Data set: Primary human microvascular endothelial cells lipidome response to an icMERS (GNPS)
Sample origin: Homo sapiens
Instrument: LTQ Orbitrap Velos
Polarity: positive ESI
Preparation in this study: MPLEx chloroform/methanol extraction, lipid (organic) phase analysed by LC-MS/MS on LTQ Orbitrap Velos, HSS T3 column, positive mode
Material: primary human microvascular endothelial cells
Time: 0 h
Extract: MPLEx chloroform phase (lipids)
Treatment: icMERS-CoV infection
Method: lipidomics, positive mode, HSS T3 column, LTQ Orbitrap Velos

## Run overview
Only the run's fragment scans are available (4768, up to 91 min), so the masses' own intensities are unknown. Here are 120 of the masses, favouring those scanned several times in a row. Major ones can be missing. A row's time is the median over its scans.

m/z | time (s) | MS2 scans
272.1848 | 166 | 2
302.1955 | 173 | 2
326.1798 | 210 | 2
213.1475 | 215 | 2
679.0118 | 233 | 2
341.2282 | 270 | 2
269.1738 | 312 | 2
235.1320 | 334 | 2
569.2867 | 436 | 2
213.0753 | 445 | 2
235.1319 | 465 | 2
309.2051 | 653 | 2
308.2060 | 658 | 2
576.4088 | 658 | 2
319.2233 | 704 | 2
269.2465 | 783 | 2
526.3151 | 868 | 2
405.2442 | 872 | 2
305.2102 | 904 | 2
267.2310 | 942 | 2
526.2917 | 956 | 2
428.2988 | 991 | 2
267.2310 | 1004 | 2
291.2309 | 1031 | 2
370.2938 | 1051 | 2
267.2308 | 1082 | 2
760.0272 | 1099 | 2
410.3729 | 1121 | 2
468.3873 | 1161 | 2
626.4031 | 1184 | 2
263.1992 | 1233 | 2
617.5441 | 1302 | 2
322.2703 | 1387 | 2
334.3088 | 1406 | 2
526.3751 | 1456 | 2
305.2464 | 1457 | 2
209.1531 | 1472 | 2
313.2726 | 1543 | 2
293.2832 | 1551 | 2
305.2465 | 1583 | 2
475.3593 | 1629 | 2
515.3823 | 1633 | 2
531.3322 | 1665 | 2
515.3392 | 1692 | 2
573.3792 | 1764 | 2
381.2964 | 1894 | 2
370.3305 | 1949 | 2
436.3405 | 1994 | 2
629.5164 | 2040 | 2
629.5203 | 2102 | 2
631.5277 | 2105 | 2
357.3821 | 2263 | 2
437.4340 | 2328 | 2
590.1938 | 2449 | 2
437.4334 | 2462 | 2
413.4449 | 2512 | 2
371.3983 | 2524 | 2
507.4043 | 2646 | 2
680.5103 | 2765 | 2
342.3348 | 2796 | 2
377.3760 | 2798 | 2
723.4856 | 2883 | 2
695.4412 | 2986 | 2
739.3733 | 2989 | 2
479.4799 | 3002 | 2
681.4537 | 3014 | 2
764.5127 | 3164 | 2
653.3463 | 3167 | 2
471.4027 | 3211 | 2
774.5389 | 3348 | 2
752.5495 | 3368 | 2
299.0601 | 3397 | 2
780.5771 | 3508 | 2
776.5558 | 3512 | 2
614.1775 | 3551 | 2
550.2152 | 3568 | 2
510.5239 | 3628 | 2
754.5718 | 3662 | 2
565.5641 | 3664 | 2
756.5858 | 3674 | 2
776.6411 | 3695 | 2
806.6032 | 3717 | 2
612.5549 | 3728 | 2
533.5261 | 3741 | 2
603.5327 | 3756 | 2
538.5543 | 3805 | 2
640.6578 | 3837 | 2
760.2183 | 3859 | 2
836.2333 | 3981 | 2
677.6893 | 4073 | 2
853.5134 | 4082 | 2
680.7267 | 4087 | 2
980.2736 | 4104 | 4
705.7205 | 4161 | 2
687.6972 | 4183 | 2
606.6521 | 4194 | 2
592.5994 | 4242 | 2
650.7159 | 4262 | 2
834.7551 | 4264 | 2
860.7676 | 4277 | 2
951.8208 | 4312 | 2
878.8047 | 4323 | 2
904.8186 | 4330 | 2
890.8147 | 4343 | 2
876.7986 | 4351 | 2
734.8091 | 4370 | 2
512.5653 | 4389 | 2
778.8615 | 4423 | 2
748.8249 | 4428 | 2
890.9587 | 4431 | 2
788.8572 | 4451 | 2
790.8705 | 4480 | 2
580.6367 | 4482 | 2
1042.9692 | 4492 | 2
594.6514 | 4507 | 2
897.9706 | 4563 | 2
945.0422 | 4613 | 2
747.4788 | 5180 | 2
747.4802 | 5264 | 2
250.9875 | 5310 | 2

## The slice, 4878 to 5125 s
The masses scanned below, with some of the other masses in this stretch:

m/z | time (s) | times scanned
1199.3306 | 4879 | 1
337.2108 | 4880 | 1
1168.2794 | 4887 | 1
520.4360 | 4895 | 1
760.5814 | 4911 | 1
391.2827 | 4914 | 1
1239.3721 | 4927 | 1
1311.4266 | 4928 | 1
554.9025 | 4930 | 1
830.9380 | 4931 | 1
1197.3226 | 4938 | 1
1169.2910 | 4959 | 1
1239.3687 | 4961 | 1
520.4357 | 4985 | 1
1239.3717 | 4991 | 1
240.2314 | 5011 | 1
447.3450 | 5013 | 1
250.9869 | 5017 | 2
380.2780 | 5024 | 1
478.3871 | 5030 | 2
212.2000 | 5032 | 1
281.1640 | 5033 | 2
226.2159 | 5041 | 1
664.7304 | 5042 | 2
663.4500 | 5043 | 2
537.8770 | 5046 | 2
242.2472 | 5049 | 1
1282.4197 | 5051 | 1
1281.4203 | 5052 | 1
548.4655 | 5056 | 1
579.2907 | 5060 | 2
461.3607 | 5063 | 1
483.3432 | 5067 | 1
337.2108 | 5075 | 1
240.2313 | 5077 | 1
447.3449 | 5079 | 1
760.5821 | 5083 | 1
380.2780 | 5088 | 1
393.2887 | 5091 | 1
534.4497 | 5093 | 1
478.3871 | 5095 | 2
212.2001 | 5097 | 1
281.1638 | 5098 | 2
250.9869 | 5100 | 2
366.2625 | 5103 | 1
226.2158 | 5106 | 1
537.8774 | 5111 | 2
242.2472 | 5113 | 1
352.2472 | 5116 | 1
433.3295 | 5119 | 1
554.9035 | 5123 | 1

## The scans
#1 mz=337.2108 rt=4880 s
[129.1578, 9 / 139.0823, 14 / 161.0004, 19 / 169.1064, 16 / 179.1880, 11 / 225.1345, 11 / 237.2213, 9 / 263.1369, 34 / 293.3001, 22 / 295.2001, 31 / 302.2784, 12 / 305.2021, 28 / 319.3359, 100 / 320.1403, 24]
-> Tentative composition C18H29N2O4+.

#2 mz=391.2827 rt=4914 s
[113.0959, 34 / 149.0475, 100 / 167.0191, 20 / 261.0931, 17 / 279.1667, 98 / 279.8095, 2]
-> Tentative composition C24H39O4+. Some main peaks are unassigned, so the spectrum may be mixed.

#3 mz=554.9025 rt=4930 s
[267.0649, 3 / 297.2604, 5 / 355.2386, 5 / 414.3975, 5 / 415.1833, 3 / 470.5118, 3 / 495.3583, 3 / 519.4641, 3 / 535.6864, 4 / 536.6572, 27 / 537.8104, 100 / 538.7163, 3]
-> Reads as inorganic or metal-containing ion.

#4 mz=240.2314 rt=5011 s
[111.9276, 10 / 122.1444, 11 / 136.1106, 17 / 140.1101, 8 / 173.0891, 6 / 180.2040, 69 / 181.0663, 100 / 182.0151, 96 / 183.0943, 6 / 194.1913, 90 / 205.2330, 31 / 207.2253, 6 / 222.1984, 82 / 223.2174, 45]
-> Tentative composition C15H30NO+. A better scan would help confirm this.

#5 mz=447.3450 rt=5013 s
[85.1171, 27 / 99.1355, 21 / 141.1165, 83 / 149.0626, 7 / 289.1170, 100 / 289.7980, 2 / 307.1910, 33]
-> Tentative composition C28H47O4+. Some main peaks are unassigned, so the spectrum may be mixed.

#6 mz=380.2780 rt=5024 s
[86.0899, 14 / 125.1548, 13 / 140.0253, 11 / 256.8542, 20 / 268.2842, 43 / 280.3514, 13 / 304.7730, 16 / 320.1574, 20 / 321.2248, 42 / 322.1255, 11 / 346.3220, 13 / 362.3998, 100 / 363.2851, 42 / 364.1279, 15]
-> Tentative composition C22H38NO4+.

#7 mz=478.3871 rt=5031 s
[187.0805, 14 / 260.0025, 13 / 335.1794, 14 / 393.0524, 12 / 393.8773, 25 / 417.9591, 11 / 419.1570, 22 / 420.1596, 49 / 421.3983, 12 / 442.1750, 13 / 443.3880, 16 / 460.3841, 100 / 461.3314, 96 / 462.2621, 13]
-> Tentative composition C29H52NO4+.

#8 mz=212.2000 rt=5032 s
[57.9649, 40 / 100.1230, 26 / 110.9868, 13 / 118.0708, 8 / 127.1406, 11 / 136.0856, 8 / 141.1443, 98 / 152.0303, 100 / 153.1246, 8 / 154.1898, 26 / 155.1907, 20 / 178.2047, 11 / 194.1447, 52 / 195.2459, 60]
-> Tentative composition C13H26NO+. Some main peaks are unassigned, so the spectrum may be mixed.

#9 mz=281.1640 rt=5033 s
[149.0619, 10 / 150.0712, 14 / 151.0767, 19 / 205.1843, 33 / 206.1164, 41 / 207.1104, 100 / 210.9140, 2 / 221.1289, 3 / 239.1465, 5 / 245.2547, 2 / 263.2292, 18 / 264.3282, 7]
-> Tentative composition C18H21N2O+. A better scan would help confirm this. Some main peaks are unassigned, so the spectrum may be mixed.

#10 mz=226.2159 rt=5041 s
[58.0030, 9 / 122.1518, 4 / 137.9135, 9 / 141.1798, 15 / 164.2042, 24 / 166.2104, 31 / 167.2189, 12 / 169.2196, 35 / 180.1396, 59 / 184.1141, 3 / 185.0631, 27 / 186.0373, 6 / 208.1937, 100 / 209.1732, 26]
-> Tentative composition C14H28NO+. Another ion of the same compound would help confirm this. Some main peaks are unassigned, so the spectrum may be mixed.

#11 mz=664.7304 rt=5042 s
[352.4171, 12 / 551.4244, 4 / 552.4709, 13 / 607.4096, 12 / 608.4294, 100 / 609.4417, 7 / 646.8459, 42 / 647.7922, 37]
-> Reads as inorganic or metal-containing ion.

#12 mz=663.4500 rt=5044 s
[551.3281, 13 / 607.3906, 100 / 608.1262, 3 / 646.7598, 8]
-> Ion C42H64O4P+, likely [M+H]+ of C42H63O4P; structure open.
Peak formulas, by exact mass: m/z 551.3281 C34H48O4P+; m/z 607.3906 C38H56O4P+ (loss of C4H8)
Possible structures for C42H63O4P [M+H]+ (probability): Tris(2,4-di-tert-butylphenyl)phosphate, CC(C)(C)c1ccc(OP(=O)(Oc2ccc(C(C)(C)C)cc2C(C)(C)C)Oc2ccc(C(C)(C)C)cc2C(C)(C)C)c(C(C)(C)C)c1, p=0.40; not listed, p=0.60

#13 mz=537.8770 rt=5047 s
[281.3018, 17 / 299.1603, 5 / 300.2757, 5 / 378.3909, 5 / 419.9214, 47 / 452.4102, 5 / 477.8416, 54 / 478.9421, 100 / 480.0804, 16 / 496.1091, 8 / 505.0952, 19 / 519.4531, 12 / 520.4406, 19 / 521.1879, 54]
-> Reads as inorganic or metal-containing ion. A better scan would help confirm this.

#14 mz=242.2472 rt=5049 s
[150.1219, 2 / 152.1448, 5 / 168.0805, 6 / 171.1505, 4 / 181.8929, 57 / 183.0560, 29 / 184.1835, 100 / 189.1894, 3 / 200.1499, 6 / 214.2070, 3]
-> Tentative composition C15H32NO+. A better scan would help confirm this.

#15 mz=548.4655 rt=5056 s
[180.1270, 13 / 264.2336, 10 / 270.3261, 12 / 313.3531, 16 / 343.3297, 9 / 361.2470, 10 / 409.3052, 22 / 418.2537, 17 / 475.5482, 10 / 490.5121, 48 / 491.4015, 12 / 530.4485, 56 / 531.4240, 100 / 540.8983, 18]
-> Tentative composition C34H62NO4+.

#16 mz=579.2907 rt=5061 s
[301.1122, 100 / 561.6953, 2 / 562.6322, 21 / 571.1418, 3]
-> Tentative composition C32H44NaO8+. A better scan would help confirm this. Some main peaks are unassigned, so the spectrum may be mixed.

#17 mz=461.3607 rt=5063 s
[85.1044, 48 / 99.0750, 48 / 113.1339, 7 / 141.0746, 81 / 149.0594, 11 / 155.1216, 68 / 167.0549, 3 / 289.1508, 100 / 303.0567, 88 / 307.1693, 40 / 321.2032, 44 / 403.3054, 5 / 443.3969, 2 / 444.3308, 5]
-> Tentative composition C29H49O4+. Another ion of the same compound would help confirm this. Some main peaks are unassigned, so the spectrum may be mixed.

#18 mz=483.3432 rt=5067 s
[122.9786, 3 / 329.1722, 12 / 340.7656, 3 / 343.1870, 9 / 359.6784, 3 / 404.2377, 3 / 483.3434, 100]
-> Tentative composition C29H48NaO4+. Class: Benzene and substituted derivatives.
Peak formulas, by exact mass: m/z 329.1722 C18H26NaO4+; m/z 343.1870 C19H28NaO4+; m/z 483.3434 precursor
Possible structures for C29H48O4 [M+Na]+ (probability): 1-O-decyl 2-O-(9-methyldecyl) benzene-1,2-dicarboxylate, CCCCCCCCCCOC(=O)c1ccccc1C(=O)OCCCCCCCCC(C)C, p=0.12; 1-O-decyl 2-O-undecyl benzene-1,2-dicarboxylate, CCCCCCCCCCCOC(=O)c1ccccc1C(=O)OCCCCCCCCCC, p=0.04; 2-O-decan-2-yl 1-O-undecyl benzene-1,2-dicarboxylate, CCCCCCCCCCCOC(=O)c1ccccc1C(=O)OC(C)CCCCCCCC, p=0.03; not listed, p=0.81

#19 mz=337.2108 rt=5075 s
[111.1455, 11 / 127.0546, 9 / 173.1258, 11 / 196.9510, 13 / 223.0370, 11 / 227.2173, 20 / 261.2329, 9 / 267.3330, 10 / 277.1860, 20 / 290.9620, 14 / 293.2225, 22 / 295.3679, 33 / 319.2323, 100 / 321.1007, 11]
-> Tentative composition C18H29N2O4+. A better scan would help confirm this.

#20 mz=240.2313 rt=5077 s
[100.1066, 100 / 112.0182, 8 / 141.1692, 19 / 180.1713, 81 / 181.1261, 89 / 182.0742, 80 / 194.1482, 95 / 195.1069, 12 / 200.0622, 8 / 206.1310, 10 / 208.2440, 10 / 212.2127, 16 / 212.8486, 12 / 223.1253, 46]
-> Tentative composition C15H30NO+. A better scan would help confirm this. Some main peaks are unassigned, so the spectrum may be mixed.

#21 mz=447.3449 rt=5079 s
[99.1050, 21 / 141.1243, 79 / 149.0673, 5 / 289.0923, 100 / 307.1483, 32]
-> Tentative composition C28H47O4+. Some main peaks are unassigned, so the spectrum may be mixed.

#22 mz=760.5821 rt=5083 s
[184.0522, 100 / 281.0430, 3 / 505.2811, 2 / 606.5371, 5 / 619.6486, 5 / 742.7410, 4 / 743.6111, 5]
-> Tentatively the lipid PC 34:1 (C42H82NO8P, [M+H]+). A better scan would help confirm this.

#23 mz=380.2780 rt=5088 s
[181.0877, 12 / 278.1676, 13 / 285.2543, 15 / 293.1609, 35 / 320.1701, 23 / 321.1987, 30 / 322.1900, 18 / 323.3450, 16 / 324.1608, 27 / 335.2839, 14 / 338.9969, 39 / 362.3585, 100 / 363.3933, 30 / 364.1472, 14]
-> Tentative composition C22H38NO4+.

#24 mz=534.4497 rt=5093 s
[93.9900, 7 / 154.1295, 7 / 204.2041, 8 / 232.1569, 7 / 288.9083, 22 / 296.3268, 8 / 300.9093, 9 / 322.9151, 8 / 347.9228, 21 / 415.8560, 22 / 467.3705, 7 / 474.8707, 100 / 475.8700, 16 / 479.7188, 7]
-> Tentative composition C33H60NO4+. A better scan would help confirm this.

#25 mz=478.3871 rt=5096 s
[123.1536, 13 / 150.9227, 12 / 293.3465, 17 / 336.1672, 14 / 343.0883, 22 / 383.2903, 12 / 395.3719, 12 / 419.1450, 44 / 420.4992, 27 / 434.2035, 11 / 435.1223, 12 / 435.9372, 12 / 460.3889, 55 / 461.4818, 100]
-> Tentative composition C29H52NO4+. A better scan would help confirm this.

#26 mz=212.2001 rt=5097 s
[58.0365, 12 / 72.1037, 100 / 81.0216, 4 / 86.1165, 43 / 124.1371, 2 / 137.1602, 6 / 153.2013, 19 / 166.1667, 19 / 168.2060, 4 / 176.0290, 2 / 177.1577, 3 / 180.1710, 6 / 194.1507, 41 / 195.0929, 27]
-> Tentative composition C13H26NO+. Some main peaks are unassigned, so the spectrum may be mixed.

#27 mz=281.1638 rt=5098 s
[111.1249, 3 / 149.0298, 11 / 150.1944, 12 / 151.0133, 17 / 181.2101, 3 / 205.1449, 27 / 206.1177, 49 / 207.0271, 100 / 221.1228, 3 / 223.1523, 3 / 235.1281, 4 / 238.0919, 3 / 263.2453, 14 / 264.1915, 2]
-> Tentative composition C18H21N2O+. A better scan would help confirm this. Some main peaks are unassigned, so the spectrum may be mixed.

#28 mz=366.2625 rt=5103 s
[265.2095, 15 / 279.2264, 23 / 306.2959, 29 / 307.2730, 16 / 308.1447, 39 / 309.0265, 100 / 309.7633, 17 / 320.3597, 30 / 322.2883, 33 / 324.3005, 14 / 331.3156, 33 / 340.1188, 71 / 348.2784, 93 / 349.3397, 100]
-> Tentative composition C21H36NO4+. Some main peaks are unassigned, so the spectrum may be mixed.

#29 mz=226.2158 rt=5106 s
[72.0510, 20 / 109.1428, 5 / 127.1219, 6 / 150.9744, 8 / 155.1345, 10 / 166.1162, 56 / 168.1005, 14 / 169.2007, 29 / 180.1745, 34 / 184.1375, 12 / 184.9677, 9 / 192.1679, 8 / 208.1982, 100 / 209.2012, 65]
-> Tentative composition C14H28NO+. Another ion of the same compound would help confirm this. Some main peaks are unassigned, so the spectrum may be mixed.

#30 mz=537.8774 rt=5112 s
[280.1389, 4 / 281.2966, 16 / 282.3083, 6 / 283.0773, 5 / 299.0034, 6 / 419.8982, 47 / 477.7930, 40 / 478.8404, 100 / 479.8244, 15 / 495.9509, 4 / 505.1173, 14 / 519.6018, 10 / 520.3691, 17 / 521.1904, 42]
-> Reads as inorganic or metal-containing ion. A better scan would help confirm this.

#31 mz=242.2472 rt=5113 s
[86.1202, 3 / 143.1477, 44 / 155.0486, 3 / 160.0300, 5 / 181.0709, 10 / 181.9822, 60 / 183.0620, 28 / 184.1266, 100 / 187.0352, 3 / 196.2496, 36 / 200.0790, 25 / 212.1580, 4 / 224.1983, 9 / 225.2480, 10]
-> Tentative composition C15H32NO+. A better scan would help confirm this. Some main peaks are unassigned, so the spectrum may be mixed.

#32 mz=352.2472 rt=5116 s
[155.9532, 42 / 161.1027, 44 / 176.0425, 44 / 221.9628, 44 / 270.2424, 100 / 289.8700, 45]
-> The ion is C20H34NO4+.

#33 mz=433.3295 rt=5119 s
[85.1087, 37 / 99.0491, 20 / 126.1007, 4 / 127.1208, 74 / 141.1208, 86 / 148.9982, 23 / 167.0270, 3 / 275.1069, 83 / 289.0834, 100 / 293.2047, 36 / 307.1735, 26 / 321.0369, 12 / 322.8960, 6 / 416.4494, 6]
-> Tentative composition C27H45O4+. A better scan would help confirm this. Some main peaks are unassigned, so the spectrum may be mixed.

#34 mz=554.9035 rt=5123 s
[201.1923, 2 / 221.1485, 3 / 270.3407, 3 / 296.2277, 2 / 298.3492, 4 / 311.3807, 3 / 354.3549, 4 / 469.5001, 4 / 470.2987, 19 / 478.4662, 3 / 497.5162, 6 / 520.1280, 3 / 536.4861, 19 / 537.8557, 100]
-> Reads as inorganic or metal-containing ion. A better scan would help confirm this.

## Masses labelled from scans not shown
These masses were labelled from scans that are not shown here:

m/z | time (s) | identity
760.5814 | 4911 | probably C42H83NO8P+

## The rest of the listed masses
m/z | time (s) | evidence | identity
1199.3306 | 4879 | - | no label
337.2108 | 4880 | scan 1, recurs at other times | tentatively C18H29N2O4+ (perhaps background, or a peak's tail)
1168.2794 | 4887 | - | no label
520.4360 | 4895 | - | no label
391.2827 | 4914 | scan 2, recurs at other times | tentatively C24H39O4+ (the spectrum may be mixed) (perhaps background, or a peak's tail)
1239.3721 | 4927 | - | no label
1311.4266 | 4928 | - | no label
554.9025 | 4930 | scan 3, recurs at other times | probably an inorganic or metal-containing ion (perhaps background, or a peak's tail)
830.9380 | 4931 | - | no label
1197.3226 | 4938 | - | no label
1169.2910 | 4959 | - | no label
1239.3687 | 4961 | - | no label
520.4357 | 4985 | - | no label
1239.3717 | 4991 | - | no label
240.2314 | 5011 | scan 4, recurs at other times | tentatively C15H30NO+ (perhaps background, or a peak's tail)
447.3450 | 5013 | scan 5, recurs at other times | tentatively C28H47O4+ (the spectrum may be mixed) (perhaps background, or a peak's tail)
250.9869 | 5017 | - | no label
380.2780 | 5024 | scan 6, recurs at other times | tentatively C22H38NO4+ (perhaps background, or a peak's tail)
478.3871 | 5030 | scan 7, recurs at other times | tentatively C29H52NO4+ (perhaps background, or a peak's tail)
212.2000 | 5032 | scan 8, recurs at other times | tentatively C13H26NO+ (the spectrum may be mixed) (perhaps background, or a peak's tail)
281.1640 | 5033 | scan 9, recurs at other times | tentatively C18H21N2O+ (the spectrum may be mixed) (perhaps background, or a peak's tail)
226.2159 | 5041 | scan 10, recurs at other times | tentatively C14H28NO+ (the spectrum may be mixed) (perhaps background, or a peak's tail)
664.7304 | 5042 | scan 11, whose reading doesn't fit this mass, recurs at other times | no label (perhaps background, or a peak's tail)
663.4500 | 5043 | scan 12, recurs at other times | probably C42H63O4P [M+H]+ (perhaps background, or a peak's tail)
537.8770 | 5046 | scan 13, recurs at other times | probably an inorganic or metal-containing ion (perhaps background, or a peak's tail)
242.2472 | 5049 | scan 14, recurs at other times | tentatively C15H32NO+ (perhaps background, or a peak's tail)
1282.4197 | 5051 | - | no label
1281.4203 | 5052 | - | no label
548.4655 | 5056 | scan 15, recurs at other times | tentatively C34H62NO4+ (perhaps background, or a peak's tail)
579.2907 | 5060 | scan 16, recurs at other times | tentatively C32H44NaO8+ (the spectrum may be mixed) (perhaps background, or a peak's tail)
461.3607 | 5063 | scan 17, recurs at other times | tentatively C29H49O4+ (the spectrum may be mixed) (perhaps background, or a peak's tail)
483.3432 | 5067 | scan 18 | tentatively C29H48NaO4+
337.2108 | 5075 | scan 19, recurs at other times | tentatively C18H29N2O4+ (perhaps background, or a peak's tail)
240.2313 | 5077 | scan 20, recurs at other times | tentatively C15H30NO+ (the spectrum may be mixed) (perhaps background, or a peak's tail)
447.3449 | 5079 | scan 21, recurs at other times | tentatively C28H47O4+ (the spectrum may be mixed) (perhaps background, or a peak's tail)
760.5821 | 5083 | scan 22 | tentatively PC 34:1, C42H82NO8P [M+H]+
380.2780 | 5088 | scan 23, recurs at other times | tentatively C22H38NO4+ (perhaps background, or a peak's tail)
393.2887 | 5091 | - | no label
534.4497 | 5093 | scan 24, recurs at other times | tentatively C33H60NO4+ (perhaps background, or a peak's tail)
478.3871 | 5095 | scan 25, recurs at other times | tentatively C29H52NO4+ (perhaps background, or a peak's tail)
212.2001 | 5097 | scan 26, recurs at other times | tentatively C13H26NO+ (the spectrum may be mixed) (perhaps background, or a peak's tail)
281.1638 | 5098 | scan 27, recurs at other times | tentatively C18H21N2O+ (the spectrum may be mixed) (perhaps background, or a peak's tail)
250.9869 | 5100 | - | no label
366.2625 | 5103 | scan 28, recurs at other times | tentatively C21H36NO4+ (the spectrum may be mixed) (perhaps background, or a peak's tail)
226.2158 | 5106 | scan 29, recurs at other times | tentatively C14H28NO+ (the spectrum may be mixed) (perhaps background, or a peak's tail)
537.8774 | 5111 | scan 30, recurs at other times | probably an inorganic or metal-containing ion (perhaps background, or a peak's tail)
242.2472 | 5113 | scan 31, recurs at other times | tentatively C15H32NO+ (the spectrum may be mixed) (perhaps background, or a peak's tail)
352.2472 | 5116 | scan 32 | probably C20H34NO4+
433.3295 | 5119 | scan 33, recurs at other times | tentatively C27H45O4+ (the spectrum may be mixed) (perhaps background, or a peak's tail)
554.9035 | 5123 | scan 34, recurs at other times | probably an inorganic or metal-containing ion (perhaps background, or a peak's tail)